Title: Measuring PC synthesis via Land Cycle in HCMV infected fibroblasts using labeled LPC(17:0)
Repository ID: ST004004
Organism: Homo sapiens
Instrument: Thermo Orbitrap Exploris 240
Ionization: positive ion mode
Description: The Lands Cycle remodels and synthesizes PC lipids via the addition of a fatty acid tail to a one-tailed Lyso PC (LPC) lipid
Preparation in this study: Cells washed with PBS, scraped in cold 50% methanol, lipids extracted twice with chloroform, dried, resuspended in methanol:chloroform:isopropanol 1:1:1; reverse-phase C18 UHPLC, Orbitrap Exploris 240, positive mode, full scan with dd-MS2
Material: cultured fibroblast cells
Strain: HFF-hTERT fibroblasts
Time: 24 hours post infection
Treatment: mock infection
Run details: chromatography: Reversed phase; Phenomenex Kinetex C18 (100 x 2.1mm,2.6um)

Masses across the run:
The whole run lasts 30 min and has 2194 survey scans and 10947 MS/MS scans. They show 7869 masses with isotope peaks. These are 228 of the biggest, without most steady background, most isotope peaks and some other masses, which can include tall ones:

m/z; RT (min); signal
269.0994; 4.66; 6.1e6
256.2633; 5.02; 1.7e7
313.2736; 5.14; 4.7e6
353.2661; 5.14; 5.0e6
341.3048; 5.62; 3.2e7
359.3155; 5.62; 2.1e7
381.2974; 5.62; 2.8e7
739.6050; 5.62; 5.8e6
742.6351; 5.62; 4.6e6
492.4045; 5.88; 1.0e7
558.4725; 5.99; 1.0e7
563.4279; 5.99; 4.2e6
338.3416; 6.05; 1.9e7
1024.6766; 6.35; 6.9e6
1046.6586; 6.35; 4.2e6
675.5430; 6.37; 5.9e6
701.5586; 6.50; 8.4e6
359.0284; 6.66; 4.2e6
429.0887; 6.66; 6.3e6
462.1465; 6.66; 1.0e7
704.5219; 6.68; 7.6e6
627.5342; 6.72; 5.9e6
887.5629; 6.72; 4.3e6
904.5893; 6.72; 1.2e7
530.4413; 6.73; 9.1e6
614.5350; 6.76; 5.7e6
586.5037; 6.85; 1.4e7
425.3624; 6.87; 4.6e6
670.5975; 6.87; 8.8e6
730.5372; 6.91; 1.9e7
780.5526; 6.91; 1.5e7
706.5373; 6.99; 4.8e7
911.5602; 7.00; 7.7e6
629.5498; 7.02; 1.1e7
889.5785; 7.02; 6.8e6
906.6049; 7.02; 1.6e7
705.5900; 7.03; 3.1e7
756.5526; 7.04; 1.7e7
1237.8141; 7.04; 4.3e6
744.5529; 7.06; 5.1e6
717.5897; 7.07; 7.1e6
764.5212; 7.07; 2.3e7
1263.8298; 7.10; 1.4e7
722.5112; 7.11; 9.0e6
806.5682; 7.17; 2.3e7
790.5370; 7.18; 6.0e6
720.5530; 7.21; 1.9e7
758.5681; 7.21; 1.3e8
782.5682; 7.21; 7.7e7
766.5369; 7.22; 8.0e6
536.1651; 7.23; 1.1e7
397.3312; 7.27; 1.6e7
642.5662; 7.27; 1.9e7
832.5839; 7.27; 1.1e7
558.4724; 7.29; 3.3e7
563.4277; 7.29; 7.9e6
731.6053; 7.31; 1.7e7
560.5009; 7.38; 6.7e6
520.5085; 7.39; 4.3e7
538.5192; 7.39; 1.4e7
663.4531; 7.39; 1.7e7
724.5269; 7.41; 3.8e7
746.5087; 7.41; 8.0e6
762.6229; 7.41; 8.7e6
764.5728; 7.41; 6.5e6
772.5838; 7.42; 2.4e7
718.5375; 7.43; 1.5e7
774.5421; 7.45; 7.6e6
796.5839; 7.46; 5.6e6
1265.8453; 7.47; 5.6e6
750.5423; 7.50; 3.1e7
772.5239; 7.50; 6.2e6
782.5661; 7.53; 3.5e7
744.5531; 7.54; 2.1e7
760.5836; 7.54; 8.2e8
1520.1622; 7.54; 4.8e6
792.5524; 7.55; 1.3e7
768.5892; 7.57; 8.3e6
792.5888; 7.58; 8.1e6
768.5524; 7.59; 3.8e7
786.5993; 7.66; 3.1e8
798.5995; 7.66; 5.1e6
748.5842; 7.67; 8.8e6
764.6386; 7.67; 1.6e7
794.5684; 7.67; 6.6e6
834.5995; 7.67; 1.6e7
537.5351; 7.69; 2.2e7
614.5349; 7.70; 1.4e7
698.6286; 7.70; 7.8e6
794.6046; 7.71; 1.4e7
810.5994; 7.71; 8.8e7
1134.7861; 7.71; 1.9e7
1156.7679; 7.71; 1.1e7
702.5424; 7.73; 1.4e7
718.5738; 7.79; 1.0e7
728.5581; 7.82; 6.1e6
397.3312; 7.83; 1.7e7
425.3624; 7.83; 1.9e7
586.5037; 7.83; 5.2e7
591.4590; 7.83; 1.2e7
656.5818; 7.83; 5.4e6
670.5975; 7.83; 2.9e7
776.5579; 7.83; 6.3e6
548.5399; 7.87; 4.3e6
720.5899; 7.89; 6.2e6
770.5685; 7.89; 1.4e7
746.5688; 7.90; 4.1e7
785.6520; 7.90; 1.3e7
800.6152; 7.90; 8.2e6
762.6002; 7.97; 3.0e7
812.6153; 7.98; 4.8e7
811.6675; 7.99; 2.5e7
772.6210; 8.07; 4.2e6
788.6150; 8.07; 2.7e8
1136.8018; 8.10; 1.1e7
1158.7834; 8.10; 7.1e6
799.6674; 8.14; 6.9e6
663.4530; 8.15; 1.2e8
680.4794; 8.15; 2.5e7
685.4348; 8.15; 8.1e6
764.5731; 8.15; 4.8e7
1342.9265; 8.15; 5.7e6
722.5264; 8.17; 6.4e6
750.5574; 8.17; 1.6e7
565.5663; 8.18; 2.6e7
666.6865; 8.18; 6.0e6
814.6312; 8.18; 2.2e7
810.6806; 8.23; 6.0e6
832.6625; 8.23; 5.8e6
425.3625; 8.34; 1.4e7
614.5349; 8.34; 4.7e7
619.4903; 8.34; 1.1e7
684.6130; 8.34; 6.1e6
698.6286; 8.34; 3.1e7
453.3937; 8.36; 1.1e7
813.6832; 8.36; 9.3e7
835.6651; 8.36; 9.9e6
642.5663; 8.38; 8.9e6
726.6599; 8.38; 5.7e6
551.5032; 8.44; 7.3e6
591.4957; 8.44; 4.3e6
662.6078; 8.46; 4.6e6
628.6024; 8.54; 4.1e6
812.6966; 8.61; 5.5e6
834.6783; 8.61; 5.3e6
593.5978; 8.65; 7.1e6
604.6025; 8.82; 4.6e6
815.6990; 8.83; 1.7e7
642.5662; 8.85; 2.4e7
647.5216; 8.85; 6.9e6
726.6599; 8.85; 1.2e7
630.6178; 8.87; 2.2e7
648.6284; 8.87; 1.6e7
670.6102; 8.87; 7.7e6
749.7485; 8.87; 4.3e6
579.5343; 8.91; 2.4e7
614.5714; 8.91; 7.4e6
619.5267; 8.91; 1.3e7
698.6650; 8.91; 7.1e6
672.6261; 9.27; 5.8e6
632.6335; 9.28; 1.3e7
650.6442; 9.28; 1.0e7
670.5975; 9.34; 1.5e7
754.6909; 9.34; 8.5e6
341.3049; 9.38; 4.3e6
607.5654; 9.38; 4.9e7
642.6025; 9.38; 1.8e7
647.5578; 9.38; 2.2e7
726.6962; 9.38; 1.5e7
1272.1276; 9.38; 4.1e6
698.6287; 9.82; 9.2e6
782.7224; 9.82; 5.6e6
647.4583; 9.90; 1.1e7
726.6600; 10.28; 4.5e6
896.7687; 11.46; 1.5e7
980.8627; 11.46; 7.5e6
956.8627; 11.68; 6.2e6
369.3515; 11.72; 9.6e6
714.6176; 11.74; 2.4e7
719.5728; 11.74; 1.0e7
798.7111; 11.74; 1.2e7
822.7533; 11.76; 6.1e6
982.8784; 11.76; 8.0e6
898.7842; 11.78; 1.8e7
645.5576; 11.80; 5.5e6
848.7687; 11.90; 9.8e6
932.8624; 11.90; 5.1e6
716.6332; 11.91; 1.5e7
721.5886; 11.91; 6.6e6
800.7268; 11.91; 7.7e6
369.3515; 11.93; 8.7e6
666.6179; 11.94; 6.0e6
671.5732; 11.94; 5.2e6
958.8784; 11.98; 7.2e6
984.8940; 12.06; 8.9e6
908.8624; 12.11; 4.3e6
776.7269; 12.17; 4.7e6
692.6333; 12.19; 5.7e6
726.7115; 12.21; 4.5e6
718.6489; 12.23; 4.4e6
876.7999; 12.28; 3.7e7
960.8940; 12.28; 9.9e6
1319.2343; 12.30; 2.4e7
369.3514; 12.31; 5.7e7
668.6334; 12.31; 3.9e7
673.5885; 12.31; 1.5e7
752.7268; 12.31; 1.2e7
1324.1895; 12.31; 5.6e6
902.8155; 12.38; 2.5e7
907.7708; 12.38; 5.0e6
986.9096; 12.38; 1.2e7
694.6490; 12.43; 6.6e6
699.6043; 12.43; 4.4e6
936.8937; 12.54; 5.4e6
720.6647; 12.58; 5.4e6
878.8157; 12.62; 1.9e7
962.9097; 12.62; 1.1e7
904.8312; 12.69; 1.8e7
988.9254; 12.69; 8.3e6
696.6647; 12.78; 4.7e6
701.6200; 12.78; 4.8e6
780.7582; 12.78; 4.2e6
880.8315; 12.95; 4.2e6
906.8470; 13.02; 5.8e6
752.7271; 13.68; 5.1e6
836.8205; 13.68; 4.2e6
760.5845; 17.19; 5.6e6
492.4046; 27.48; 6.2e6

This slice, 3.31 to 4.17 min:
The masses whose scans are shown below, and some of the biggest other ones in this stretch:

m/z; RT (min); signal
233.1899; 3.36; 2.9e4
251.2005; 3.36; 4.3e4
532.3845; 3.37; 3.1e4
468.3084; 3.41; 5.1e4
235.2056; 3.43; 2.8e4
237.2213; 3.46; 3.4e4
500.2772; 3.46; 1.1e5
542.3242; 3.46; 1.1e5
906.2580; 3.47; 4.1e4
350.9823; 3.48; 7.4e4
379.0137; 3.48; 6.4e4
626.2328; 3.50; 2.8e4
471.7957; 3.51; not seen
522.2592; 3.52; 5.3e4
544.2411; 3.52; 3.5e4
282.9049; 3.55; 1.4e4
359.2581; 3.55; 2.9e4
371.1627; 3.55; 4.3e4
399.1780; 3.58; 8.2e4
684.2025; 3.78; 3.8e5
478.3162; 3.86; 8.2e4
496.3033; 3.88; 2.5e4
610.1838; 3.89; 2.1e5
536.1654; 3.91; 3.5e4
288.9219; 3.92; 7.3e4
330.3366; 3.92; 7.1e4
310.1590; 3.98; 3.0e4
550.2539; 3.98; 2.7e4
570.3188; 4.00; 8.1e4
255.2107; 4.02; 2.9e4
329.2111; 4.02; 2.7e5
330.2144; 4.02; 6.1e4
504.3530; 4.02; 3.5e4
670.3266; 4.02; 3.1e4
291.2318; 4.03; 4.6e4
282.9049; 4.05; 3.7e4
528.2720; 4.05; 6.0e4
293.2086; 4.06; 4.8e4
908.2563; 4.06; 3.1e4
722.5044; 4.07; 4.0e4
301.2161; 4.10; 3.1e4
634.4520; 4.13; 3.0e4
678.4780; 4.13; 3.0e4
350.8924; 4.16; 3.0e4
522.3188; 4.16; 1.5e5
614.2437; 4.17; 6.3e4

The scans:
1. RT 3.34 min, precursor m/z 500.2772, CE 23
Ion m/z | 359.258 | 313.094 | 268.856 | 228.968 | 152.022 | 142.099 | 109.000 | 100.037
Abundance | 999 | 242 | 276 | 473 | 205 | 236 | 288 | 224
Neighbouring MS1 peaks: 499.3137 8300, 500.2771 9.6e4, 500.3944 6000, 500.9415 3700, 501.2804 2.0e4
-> [M+H]+ of LPE 20:5, C25H42NO7P (rule-based lipid annotation).
Assigned peaks: 359.258 = C23H35O3+

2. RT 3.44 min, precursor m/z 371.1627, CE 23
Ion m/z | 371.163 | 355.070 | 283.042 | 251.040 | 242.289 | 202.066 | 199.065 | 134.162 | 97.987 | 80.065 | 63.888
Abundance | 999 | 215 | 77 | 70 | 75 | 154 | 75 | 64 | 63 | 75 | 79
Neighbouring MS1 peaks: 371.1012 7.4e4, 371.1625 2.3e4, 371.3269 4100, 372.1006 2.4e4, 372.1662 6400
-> Reads as siloxane background ion. This scan alone may not settle the call. Estimated probability 0.93. The spectrum may be mixed.

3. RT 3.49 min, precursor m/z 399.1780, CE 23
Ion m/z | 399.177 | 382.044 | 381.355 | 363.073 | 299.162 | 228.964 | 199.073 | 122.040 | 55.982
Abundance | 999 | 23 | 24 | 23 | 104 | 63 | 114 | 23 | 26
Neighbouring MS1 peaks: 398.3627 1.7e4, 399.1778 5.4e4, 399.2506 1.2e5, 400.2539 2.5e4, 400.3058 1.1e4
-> Tentative composition C21H28NaO6+. This scan alone may not settle the call. Estimated probability 0.70. The spectrum may be mixed.
Assigned peaks: 199.073 = C11H12NaO2+; 299.162 = C17H24NaO3+; 399.177 = C21H28NaO6+ precursor

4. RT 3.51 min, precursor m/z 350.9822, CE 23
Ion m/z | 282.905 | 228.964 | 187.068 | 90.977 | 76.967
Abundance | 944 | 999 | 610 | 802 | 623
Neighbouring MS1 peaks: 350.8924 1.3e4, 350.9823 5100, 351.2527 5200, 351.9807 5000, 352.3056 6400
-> Reads as inorganic or metal-containing ion. Estimated probability 0.65. The spectrum may be mixed.

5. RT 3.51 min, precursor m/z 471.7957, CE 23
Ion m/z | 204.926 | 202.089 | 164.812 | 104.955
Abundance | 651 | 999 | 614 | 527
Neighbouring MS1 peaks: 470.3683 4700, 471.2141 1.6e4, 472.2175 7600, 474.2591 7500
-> Reads as inorganic or metal-containing ion. Estimated probability 0.65.

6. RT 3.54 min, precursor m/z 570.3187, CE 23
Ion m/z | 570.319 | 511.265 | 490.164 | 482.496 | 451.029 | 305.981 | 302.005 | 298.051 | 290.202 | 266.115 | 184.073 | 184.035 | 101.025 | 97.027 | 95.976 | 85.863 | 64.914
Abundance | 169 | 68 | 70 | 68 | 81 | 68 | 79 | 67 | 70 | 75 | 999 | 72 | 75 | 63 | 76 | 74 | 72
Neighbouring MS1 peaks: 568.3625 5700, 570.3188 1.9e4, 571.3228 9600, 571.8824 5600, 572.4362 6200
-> Tentative composition C29H49NO8P+. Estimated probability 0.61. Class: Glycerophospholipids.
Assigned peaks: 184.073 = C5H15NO4P+; 266.115 = C10H21NO5P+; 302.005 = C10H9NO8P+; 570.319 = C29H49NO8P+ precursor

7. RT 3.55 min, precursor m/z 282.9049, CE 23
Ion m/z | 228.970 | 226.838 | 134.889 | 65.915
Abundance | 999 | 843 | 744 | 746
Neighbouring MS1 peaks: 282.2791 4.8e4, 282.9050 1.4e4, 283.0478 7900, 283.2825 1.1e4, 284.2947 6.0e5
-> Tentative composition C8H5KO3PS2+. The spectrum may be mixed.

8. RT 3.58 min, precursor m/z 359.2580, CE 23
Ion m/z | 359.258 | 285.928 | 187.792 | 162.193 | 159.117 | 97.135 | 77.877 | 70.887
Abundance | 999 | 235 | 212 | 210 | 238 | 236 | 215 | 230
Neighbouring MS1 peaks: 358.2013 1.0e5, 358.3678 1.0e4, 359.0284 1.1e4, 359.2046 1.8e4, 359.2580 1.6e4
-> This mass peaks at the same time as that of scan 1, which has this ion among its fragments, so it may be a piece broken off in the ion source. Going by this scan only: Tentative composition C23H35O3+. The spectrum may be mixed.

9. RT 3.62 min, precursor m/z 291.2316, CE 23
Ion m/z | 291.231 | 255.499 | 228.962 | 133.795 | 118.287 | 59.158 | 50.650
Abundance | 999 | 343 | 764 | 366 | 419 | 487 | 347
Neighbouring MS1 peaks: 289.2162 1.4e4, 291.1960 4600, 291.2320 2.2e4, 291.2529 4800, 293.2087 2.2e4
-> Tentative composition C19H31O2+. This scan alone may not settle the call. Some main peaks are unassigned, so the spectrum may be mixed.

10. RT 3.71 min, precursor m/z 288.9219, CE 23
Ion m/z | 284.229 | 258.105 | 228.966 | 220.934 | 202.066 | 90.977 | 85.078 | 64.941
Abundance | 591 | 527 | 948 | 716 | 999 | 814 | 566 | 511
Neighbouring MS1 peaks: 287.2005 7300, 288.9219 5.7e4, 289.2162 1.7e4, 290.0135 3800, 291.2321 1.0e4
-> Reads as inorganic or metal-containing ion. This scan alone may not settle the call. Estimated probability 0.78.

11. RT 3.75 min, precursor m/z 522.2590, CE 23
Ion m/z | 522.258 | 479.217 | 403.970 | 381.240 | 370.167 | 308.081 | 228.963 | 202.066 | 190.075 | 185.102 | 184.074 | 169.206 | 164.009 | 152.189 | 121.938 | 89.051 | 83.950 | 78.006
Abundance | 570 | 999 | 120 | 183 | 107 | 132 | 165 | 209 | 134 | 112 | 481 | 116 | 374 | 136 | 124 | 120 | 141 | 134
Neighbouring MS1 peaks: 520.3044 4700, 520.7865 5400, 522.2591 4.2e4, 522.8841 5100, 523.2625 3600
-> This mass peaks at the same time as that of scan 1, and together they fit one molecule, C25H42NO7P, as [M+H]+ there and [M+Na]+ here. The ion is then C25H42NNaO7P+.
Assigned peaks: 164.009 = C2H8NNaO4P+; 202.066 = C15H8N+; 479.217 = C23H37NaO7P+ loss of C2H5N; 522.258 = C25H42NNaO7P+ precursor

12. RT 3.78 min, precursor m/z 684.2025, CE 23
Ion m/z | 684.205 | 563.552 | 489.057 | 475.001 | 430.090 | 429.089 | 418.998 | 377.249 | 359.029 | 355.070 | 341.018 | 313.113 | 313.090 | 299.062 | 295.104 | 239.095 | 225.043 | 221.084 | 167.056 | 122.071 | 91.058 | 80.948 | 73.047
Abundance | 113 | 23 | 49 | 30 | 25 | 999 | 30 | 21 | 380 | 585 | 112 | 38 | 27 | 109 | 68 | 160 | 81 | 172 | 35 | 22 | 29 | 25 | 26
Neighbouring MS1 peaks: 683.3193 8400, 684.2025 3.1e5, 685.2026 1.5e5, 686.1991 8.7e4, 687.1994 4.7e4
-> Reads as siloxane background ion. Estimated probability 0.95.

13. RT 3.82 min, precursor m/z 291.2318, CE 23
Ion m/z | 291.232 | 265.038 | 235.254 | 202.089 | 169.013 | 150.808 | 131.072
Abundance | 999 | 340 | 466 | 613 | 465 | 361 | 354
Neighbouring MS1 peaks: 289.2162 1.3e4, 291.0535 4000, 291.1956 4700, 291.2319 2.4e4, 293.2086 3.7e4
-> Ion formula C19H31O2+; adduct and structure open. This scan alone may not settle the call.

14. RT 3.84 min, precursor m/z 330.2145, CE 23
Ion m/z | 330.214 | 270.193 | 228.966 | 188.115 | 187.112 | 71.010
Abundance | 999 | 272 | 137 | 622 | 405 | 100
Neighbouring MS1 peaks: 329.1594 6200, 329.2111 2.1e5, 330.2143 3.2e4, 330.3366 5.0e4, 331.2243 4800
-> Ion formula C21H29O3+; adduct and structure open. The selected precursor is its M+1 isotope peak. The spectrum may be mixed.

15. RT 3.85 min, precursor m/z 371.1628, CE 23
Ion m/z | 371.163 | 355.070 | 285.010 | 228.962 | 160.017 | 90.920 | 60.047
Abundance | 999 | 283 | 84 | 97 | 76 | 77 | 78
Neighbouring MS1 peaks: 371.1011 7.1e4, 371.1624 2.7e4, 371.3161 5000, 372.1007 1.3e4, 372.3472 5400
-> Reads as siloxane background ion. This scan alone may not settle the call. Estimated probability 0.93. The spectrum may be mixed.

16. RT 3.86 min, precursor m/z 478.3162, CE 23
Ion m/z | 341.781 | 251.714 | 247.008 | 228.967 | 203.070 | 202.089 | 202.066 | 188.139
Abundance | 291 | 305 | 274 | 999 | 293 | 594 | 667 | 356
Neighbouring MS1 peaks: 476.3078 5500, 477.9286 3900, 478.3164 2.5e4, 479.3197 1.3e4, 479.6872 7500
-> Tentative composition C27H44NO6+. This scan alone may not settle the call. Some main peaks are unassigned, so the spectrum may be mixed.

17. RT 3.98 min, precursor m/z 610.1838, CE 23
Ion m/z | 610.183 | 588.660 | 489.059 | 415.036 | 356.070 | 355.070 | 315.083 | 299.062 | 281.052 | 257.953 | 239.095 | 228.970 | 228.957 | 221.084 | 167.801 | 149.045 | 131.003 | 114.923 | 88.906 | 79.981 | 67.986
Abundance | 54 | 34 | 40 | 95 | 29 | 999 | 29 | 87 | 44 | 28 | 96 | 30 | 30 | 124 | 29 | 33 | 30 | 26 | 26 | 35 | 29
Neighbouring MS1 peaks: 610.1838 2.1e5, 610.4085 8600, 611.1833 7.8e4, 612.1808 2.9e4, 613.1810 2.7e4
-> Reads as siloxane background ion. Estimated probability 0.95.

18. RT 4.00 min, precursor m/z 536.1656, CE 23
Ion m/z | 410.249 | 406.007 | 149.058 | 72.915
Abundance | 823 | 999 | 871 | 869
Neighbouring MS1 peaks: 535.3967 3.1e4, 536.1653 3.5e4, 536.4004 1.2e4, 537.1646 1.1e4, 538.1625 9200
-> Reads as siloxane background ion. This scan alone may not settle the call. Estimated probability 0.93.

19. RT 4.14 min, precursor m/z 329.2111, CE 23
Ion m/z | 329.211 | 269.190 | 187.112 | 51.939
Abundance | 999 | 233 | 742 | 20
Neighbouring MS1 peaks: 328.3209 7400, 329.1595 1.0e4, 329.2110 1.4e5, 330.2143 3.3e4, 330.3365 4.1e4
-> Ion formula C21H29O3+; adduct and structure open. Estimated probability 0.98.
Assigned peaks: 187.112 = C13H15O+; 269.190 = C19H25O+ loss of C2H4O2; 329.211 = C21H29O3+ precursor
Structure candidates, most likely first: CCc1c(C)ccc2c1C(=O)CC1C(C)(CC(=O)O)CCCC21C as [M+H]+: 0.10; 11S-hydroxy-15-oxokaur-16-en-19-oic acid methyl ester, C=C1C(=O)C23CCC4C(C)(C(=O)OC)CCCC4(C)C2C(O)CC1C3 as [M+H-H2O]+: 0.06; CCc1c(C)ccc2c1C(=O)CC1C(C)(C(=O)OC)CCCC21C as [M+H]+ (in silico): 0.06; something else: 0.78

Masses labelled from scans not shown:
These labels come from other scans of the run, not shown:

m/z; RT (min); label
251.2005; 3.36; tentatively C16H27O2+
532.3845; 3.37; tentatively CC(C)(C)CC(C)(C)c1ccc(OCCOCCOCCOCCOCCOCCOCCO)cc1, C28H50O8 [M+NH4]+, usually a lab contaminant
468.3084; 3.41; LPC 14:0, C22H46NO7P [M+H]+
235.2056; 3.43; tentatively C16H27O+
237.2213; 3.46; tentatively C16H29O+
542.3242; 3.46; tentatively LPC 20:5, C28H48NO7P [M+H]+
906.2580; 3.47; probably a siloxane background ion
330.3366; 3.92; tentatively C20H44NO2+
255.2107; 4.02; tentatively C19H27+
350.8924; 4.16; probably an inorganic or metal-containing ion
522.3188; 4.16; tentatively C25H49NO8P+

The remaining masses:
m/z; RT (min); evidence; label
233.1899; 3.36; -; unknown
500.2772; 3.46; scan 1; LPE 20:5, C25H42NO7P [M+H]+
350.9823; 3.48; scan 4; probably an inorganic or metal-containing ion
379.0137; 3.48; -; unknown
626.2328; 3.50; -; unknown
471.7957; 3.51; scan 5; probably an inorganic or metal-containing ion (not in the survey scan, so doubtful)
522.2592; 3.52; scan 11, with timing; probably [M+Na]+ of the molecule that gives 500.2772 (LPE 20:5)
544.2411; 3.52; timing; probably [M+2Na-H]+ of the molecule that gives 500.2772 (LPE 20:5)
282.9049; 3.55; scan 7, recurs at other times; tentatively C8H5KO3PS2+ (the spectrum may be mixed) (perhaps background, or a peak's tail)
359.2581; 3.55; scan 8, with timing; C23H35O3+, probably an in-source fragment of the molecule that gives 500.2772 (LPE 20:5)
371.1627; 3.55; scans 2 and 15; probably a siloxane background ion
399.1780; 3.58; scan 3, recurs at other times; tentatively C21H28NaO6+ (the spectrum may be mixed) (perhaps background, or a peak's tail)
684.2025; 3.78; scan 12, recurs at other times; probably a siloxane background ion (perhaps background, or a peak's tail)
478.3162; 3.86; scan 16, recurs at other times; tentatively C27H44NO6+ (the spectrum may be mixed) (perhaps background, or a peak's tail)
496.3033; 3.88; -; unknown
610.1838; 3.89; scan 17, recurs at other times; probably a siloxane background ion (perhaps background, or a peak's tail)
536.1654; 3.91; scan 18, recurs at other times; probably a siloxane background ion (perhaps background, or a peak's tail)
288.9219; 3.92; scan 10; probably an inorganic or metal-containing ion
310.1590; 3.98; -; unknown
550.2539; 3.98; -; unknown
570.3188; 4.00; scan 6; tentatively C29H49NO8P+
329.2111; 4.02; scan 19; C21H29O3+
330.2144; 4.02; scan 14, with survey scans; probably an isotope peak of 329.2111
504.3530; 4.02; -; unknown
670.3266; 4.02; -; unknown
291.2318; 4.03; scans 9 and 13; tentatively C19H31O2+ (the spectrum may be mixed)
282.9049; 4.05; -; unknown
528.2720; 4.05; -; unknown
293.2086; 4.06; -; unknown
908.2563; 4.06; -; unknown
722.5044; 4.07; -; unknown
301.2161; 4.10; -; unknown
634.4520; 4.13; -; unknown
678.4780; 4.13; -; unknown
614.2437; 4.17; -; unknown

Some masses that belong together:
- At 3.46 min, 4 masses probably come from one molecule, LPE 20:5 (C25H42NO7P): 500.2772 [M+H]+, 522.2592 [M+Na]+, 544.2411 [M+2Na-H]+ and 359.2581 fragment.